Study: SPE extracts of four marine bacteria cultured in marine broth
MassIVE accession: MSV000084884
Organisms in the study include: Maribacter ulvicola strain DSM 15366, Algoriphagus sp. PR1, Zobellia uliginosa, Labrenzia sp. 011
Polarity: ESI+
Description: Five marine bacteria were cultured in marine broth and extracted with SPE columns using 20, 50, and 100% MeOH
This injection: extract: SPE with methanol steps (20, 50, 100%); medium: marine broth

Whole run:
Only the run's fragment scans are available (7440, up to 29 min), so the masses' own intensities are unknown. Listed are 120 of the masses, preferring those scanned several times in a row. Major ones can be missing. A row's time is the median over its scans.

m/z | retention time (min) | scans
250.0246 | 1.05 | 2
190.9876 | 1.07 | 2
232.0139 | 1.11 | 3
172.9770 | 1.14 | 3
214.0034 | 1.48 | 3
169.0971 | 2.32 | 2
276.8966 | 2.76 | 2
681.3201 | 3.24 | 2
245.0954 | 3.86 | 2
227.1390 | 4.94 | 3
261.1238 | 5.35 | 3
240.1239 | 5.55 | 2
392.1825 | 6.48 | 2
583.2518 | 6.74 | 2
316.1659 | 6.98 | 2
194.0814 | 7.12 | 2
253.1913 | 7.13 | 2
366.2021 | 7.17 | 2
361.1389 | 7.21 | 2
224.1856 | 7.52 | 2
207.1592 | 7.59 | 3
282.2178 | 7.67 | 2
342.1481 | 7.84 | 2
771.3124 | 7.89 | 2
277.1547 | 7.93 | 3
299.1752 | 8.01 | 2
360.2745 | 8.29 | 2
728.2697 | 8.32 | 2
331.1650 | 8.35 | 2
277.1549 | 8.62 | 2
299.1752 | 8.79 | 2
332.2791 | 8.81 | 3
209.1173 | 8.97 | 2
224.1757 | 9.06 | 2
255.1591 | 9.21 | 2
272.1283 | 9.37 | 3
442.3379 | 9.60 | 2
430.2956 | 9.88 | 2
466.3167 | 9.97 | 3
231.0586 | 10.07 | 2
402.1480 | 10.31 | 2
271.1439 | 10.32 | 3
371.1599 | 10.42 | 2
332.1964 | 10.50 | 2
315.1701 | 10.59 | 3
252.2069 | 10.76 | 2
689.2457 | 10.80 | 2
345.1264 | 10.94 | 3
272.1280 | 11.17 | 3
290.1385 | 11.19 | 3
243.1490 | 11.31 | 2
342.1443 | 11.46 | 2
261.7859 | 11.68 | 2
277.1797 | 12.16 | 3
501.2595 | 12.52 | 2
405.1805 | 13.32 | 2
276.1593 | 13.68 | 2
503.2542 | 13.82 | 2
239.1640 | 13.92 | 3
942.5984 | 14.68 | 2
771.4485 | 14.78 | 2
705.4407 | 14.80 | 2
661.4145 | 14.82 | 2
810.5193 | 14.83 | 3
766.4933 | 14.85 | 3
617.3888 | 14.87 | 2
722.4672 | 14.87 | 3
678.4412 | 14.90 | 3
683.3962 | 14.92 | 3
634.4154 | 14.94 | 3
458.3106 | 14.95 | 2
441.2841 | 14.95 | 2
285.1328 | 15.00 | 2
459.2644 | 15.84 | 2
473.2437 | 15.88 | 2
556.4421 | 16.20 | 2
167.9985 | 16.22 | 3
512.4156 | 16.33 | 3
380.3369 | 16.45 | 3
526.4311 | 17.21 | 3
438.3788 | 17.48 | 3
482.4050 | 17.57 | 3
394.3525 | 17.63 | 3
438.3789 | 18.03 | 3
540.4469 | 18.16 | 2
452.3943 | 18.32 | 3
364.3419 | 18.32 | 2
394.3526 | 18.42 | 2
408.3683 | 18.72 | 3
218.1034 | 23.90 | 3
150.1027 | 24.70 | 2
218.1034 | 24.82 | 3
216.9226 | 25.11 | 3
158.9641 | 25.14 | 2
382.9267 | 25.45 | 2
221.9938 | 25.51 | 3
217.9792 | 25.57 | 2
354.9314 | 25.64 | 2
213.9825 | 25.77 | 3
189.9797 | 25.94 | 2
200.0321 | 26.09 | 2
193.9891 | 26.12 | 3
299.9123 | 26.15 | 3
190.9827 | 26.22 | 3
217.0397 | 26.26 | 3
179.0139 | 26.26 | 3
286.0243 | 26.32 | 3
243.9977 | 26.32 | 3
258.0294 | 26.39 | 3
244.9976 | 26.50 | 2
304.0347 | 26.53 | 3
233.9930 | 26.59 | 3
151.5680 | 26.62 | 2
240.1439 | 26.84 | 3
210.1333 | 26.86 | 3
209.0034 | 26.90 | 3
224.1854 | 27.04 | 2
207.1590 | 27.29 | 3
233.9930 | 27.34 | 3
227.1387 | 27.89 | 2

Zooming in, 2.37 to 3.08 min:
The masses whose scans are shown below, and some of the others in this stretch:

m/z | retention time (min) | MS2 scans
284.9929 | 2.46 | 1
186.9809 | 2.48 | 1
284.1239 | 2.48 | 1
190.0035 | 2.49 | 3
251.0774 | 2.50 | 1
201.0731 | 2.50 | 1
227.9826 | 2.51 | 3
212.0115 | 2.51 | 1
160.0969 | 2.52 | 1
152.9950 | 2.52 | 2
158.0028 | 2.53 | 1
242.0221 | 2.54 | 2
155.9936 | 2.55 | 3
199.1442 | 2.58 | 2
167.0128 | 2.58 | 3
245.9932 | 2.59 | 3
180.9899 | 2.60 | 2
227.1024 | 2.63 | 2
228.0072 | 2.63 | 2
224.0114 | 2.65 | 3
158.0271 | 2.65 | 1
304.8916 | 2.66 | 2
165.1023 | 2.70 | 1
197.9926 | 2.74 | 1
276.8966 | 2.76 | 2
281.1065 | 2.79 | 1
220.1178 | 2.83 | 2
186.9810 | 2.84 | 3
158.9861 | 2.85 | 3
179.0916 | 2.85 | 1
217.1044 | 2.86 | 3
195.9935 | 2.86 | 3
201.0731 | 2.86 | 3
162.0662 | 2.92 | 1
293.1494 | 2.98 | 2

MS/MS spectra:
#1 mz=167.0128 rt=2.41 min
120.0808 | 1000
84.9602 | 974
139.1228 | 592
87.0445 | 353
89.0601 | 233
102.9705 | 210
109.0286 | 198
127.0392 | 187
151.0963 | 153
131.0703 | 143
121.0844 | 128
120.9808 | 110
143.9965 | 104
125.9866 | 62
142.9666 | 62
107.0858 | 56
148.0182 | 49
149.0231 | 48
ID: Low-mass fragments fit 87.0445 C4H7O2+. No formula scored well. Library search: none.

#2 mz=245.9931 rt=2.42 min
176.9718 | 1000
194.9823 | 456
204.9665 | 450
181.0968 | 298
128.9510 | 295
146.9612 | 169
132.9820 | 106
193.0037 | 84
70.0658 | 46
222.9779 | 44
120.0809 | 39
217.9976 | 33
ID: Reads as inorganic or metal-containing ion.

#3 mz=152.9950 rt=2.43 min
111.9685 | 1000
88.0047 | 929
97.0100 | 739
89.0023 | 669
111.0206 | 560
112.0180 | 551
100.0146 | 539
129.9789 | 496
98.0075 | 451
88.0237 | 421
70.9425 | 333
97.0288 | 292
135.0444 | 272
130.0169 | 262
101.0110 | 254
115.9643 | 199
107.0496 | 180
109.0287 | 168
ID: No formula scored well. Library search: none.

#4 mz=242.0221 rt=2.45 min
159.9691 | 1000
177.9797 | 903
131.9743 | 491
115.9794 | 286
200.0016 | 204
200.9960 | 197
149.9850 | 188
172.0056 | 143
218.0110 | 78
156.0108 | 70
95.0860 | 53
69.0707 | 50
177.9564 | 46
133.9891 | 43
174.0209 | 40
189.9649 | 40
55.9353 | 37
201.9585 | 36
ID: Reads as inorganic or metal-containing ion.

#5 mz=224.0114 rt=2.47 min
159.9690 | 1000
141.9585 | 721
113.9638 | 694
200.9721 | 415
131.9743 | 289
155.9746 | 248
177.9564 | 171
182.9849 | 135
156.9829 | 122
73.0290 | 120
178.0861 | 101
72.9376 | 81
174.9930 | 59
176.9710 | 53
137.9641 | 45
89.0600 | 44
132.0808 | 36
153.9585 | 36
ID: Reads as inorganic or metal-containing ion.

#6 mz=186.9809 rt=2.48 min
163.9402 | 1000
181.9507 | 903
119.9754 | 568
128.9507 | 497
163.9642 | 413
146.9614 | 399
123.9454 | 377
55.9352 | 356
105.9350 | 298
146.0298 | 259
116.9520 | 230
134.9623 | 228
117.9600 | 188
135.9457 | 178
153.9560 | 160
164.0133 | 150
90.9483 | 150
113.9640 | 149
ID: Reads as inorganic or metal-containing ion.

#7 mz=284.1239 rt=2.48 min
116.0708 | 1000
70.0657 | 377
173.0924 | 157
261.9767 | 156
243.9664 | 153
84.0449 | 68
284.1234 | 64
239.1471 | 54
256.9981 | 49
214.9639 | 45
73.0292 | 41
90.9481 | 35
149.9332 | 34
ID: Ion C12H18N3O5+, likely [M+H]+ of C12H17N3O5; structure open.
Annotated peaks: 70.0657 C4H8N+; 73.0292 C3H5O2+; 84.0449 C4H6NO+; 116.0708 C5H10NO2+; 173.0924 C7H13N2O3+; 284.1234 C12H18N3O5+ precursor
Structure candidates, most likely first: O=C1CCC(C(=O)NCC(=O)N2CCCC2C(=O)O)N1 as [M+H]+: 0.51; Glu-Gly-Pro, NC(CCC(=O)O)C(=O)NCC(=O)N1CCCC1C(=O)O as [M+H-H2O]+: 0.07; Cyclopetide 2, O=C(O)CCC1N=C(O)C2CCCN2C(=O)CN=C1O as [M+H]+: 0.03; something else: 0.39

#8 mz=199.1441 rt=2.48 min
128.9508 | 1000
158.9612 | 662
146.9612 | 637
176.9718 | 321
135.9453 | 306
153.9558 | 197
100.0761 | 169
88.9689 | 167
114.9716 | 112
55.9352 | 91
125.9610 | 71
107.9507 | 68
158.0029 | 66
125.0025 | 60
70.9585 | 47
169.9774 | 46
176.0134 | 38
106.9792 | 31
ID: Reads as inorganic or metal-containing ion.

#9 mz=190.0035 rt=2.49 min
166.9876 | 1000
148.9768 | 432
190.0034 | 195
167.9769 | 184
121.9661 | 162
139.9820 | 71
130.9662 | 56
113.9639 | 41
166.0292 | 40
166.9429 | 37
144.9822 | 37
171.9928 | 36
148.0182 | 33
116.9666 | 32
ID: Reads as inorganic or metal-containing ion.

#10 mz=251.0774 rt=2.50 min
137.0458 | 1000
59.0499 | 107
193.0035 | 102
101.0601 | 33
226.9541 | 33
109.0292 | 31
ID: Ion formula probably C10H11N4O4+.
Annotated peaks: 59.0499 C3H7O+; 137.0458 C5H5N4O+

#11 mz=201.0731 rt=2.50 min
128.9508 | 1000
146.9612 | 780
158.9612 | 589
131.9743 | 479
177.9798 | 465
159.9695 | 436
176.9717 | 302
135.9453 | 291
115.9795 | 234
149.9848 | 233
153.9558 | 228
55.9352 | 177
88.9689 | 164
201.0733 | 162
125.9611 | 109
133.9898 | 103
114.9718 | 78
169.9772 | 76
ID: Reads as inorganic or metal-containing ion.

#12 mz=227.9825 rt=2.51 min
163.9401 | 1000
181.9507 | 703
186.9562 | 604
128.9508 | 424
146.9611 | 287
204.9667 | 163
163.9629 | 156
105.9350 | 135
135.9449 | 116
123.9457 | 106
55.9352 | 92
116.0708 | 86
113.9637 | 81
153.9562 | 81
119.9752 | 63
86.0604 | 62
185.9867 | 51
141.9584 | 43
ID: Reads as inorganic or metal-containing ion.

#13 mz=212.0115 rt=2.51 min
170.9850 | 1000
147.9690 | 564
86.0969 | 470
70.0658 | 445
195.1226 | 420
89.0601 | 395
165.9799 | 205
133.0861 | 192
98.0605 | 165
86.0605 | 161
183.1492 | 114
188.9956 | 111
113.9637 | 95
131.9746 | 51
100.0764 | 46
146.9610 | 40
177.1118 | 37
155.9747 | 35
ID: Reads as metal adduct ion.

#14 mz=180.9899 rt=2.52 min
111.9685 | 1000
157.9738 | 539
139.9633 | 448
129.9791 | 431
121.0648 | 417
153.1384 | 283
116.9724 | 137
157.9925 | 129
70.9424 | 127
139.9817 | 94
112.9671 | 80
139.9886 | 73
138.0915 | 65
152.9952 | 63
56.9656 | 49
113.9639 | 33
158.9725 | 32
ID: Reads as inorganic or metal-containing ion.

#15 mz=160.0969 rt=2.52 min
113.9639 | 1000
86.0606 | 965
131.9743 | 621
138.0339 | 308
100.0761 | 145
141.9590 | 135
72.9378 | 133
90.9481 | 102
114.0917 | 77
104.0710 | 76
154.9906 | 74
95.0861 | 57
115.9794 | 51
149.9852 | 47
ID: Ion C7H14NO3+, likely [M+H]+ of C7H13NO3; structure open. Some main peaks are unassigned, so the spectrum may be mixed.

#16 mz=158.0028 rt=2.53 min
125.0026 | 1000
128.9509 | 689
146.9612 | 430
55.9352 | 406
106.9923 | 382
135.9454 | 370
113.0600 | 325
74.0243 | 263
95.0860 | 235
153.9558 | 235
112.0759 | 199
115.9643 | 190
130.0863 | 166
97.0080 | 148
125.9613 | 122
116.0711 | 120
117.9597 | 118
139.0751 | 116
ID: Likely iron adduct ion: FeC5H10O2+.

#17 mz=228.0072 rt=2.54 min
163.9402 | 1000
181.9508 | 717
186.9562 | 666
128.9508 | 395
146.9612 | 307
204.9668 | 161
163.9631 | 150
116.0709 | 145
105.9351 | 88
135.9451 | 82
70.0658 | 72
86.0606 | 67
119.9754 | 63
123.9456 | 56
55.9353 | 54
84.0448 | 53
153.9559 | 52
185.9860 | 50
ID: Reads as inorganic or metal-containing ion.

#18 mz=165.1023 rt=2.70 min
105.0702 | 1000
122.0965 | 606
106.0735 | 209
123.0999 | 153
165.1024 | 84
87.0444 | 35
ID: Ion formula C9H13N2O+; adduct and structure open.
Annotated peaks: 105.0702 C8H9+ (loss of CH4N2O); 122.0965 C8H12N+ (loss of HNCO); 165.1024 C9H13N2O+ precursor
Structure candidates for C9H12N2O [M+H]+, most likely first: Phenethylurea, NC(=O)NCCc1ccccc1: 0.15; something else: 0.85

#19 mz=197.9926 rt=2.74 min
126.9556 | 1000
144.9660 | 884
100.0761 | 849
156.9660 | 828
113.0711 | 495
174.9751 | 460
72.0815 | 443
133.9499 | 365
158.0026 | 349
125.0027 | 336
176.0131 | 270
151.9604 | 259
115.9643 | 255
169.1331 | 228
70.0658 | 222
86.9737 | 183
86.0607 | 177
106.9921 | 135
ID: Reads as inorganic or metal-containing ion.

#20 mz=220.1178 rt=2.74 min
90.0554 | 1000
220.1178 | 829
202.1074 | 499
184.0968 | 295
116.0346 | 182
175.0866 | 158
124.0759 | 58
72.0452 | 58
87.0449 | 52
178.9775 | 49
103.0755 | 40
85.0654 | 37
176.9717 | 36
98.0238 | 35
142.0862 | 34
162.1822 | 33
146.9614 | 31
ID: [M+H]+, C9H17NO5, CC(C)(CO)C(O)C(=O)NCCC(=O)O, pantothenic acid [level 2].
Annotated peaks: 72.0452 C3H6NO+; 90.0554 C3H8NO2+; 98.0238 C4H4NO2+; 103.0755 C5H11O2+ (piece *C(O)C(C)(C)CO); 116.0346 C4H6NO3+ (piece *C(=O)NCCC(=O)O); 124.0759 C7H10NO+; 184.0968 C9H14NO3+ (loss of 2 H2O); 202.1074 C9H16NO4+ (loss of H2O); 220.1178 C9H18NO5+ precursor

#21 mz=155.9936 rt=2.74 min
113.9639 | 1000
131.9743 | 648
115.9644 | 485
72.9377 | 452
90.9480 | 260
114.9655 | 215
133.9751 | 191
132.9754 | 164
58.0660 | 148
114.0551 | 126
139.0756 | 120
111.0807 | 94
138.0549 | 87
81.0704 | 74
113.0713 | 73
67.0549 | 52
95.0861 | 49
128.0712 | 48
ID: No formula scored well. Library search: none.

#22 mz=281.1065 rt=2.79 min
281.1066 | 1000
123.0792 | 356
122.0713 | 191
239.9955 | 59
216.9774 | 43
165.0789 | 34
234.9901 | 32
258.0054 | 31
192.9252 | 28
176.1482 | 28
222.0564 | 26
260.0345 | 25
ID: Ion formula probably C12H17N4O2S+.
Annotated peaks: 122.0713 C6H8N3+; 123.0792 C6H9N3+•; 281.1066 C12H17N4O2S+ precursor
Structure candidates for C12H16N4O2S [M+H]+, most likely first: Cc1ncc(Cn2c(C)c(CCO)sc2=O)c(N)n1: 0.44; something else: 0.56

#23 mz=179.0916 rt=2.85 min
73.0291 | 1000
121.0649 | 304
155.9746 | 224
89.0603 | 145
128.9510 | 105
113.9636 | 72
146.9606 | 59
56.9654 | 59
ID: Ion formula probably C7H15O5+.
Annotated peaks: 73.0291 C3H5O2+; 89.0603 C4H9O2+ (loss of C3H6O3)
Structure candidates for C7H14O5 [M+H]+, most likely first: 2-[2-(2-hydroxyethoxy)ethoxy]ethyl formate, O=COCCOCCOCCO: 0.40; something else: 0.60

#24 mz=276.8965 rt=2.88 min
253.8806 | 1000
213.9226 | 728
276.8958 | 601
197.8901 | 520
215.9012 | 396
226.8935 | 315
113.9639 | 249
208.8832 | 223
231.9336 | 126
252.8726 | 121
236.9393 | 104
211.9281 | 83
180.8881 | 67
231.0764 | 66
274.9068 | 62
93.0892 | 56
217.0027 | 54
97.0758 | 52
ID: Reads as inorganic or metal-containing ion.

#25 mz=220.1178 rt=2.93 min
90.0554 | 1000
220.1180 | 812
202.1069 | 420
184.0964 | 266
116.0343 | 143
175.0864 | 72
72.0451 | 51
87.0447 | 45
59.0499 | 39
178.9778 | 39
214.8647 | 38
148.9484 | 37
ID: Level 2: pantothenic acid | C9H17NO5 | [M+H]+ | OCC(C)(C)C(O)C(=O)NCCC(=O)O. Belongs to Organic oxygen compounds / Organooxygen compounds.
Annotated peaks: 72.0451 C3H6NO+; 90.0554 C3H8NO2+; 116.0343 C4H6NO3+ (piece *C(=O)NCCC(=O)O); 184.0964 C9H14NO3+ (loss of 2 H2O); 202.1069 C9H16NO4+ (loss of H2O); 220.1180 C9H18NO5+ precursor

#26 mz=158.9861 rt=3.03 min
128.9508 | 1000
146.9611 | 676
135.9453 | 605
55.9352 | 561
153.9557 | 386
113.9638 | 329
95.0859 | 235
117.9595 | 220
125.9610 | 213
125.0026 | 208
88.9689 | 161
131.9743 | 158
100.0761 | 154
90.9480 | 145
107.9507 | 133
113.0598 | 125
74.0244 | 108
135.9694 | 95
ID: Reads as inorganic or metal-containing ion.

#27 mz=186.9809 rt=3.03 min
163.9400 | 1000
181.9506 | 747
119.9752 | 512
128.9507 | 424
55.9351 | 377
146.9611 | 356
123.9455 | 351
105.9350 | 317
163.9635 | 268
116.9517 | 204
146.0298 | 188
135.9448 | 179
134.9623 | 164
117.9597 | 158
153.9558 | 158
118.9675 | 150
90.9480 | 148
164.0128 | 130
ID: Reads as inorganic or metal-containing ion.

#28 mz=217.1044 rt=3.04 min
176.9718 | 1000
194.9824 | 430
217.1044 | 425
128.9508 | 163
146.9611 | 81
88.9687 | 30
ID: Reads as inorganic or metal-containing ion.

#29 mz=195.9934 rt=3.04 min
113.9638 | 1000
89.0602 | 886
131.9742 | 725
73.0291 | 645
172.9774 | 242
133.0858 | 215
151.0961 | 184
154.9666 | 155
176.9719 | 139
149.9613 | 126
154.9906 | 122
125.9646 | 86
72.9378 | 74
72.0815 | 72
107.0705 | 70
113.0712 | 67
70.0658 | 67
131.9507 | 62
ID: Reads as inorganic or metal-containing ion.

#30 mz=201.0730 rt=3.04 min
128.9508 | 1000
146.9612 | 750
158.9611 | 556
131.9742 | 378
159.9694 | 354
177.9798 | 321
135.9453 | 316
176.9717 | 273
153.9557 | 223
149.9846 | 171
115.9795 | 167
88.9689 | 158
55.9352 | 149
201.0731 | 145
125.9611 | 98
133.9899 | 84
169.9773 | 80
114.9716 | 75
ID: Reads as inorganic or metal-containing ion.

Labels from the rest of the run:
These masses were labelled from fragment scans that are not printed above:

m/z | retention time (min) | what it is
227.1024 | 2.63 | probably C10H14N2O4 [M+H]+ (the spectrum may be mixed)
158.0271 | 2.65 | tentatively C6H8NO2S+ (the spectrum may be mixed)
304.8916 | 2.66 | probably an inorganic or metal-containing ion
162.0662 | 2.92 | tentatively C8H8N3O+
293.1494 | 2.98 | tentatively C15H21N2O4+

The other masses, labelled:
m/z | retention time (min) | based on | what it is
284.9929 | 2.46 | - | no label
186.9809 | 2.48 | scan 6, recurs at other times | probably an inorganic or metal-containing ion (perhaps background, or a peak's tail)
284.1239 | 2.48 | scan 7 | probably C12H17N3O5 [M+H]+
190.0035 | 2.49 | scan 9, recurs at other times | probably an inorganic or metal-containing ion (perhaps background, or a peak's tail)
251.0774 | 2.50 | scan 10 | tentatively C10H11N4O4+
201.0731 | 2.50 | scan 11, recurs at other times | probably an inorganic or metal-containing ion (perhaps background, or a peak's tail)
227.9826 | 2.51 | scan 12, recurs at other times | probably an inorganic or metal-containing ion (perhaps background, or a peak's tail)
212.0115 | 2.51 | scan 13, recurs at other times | probably a metal adduct ion (perhaps background, or a peak's tail)
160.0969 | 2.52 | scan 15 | probably C7H13NO3 [M+H]+ (the spectrum may be mixed)
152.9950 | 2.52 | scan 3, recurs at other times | no label (perhaps background, or a peak's tail)
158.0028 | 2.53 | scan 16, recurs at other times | probably an iron adduct ion (perhaps background, or a peak's tail)
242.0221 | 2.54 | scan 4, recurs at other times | probably an inorganic or metal-containing ion (perhaps background, or a peak's tail)
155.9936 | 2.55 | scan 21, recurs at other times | no label (perhaps background, or a peak's tail)
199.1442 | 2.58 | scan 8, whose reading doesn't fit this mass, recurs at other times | no label (perhaps background, or a peak's tail)
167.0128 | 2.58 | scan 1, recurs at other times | no label (perhaps background, or a peak's tail)
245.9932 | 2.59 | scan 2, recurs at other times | probably an inorganic or metal-containing ion (perhaps background, or a peak's tail)
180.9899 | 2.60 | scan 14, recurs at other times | probably an inorganic or metal-containing ion (perhaps background, or a peak's tail)
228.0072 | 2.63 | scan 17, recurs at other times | probably an inorganic or metal-containing ion (perhaps background, or a peak's tail)
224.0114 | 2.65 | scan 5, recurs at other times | probably an inorganic or metal-containing ion (perhaps background, or a peak's tail)
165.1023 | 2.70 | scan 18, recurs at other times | C9H13N2O+ (perhaps background, or a peak's tail)
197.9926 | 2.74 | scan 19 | probably an inorganic or metal-containing ion
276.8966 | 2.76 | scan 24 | probably an inorganic or metal-containing ion
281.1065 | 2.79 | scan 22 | tentatively C12H17N4O2S+
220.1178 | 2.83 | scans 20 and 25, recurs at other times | putatively pantothenic acid, C9H17NO5 [M+H]+ (perhaps background, or a peak's tail)
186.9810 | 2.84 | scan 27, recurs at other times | probably an inorganic or metal-containing ion (perhaps background, or a peak's tail)
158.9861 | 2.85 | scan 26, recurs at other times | probably an inorganic or metal-containing ion (perhaps background, or a peak's tail)
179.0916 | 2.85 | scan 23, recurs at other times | tentatively C7H15O5+ (perhaps background, or a peak's tail)
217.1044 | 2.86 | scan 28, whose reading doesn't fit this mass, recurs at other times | no label (perhaps background, or a peak's tail)
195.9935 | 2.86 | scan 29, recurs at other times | probably an inorganic or metal-containing ion (perhaps background, or a peak's tail)
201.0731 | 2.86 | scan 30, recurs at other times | probably an inorganic or metal-containing ion (perhaps background, or a peak's tail)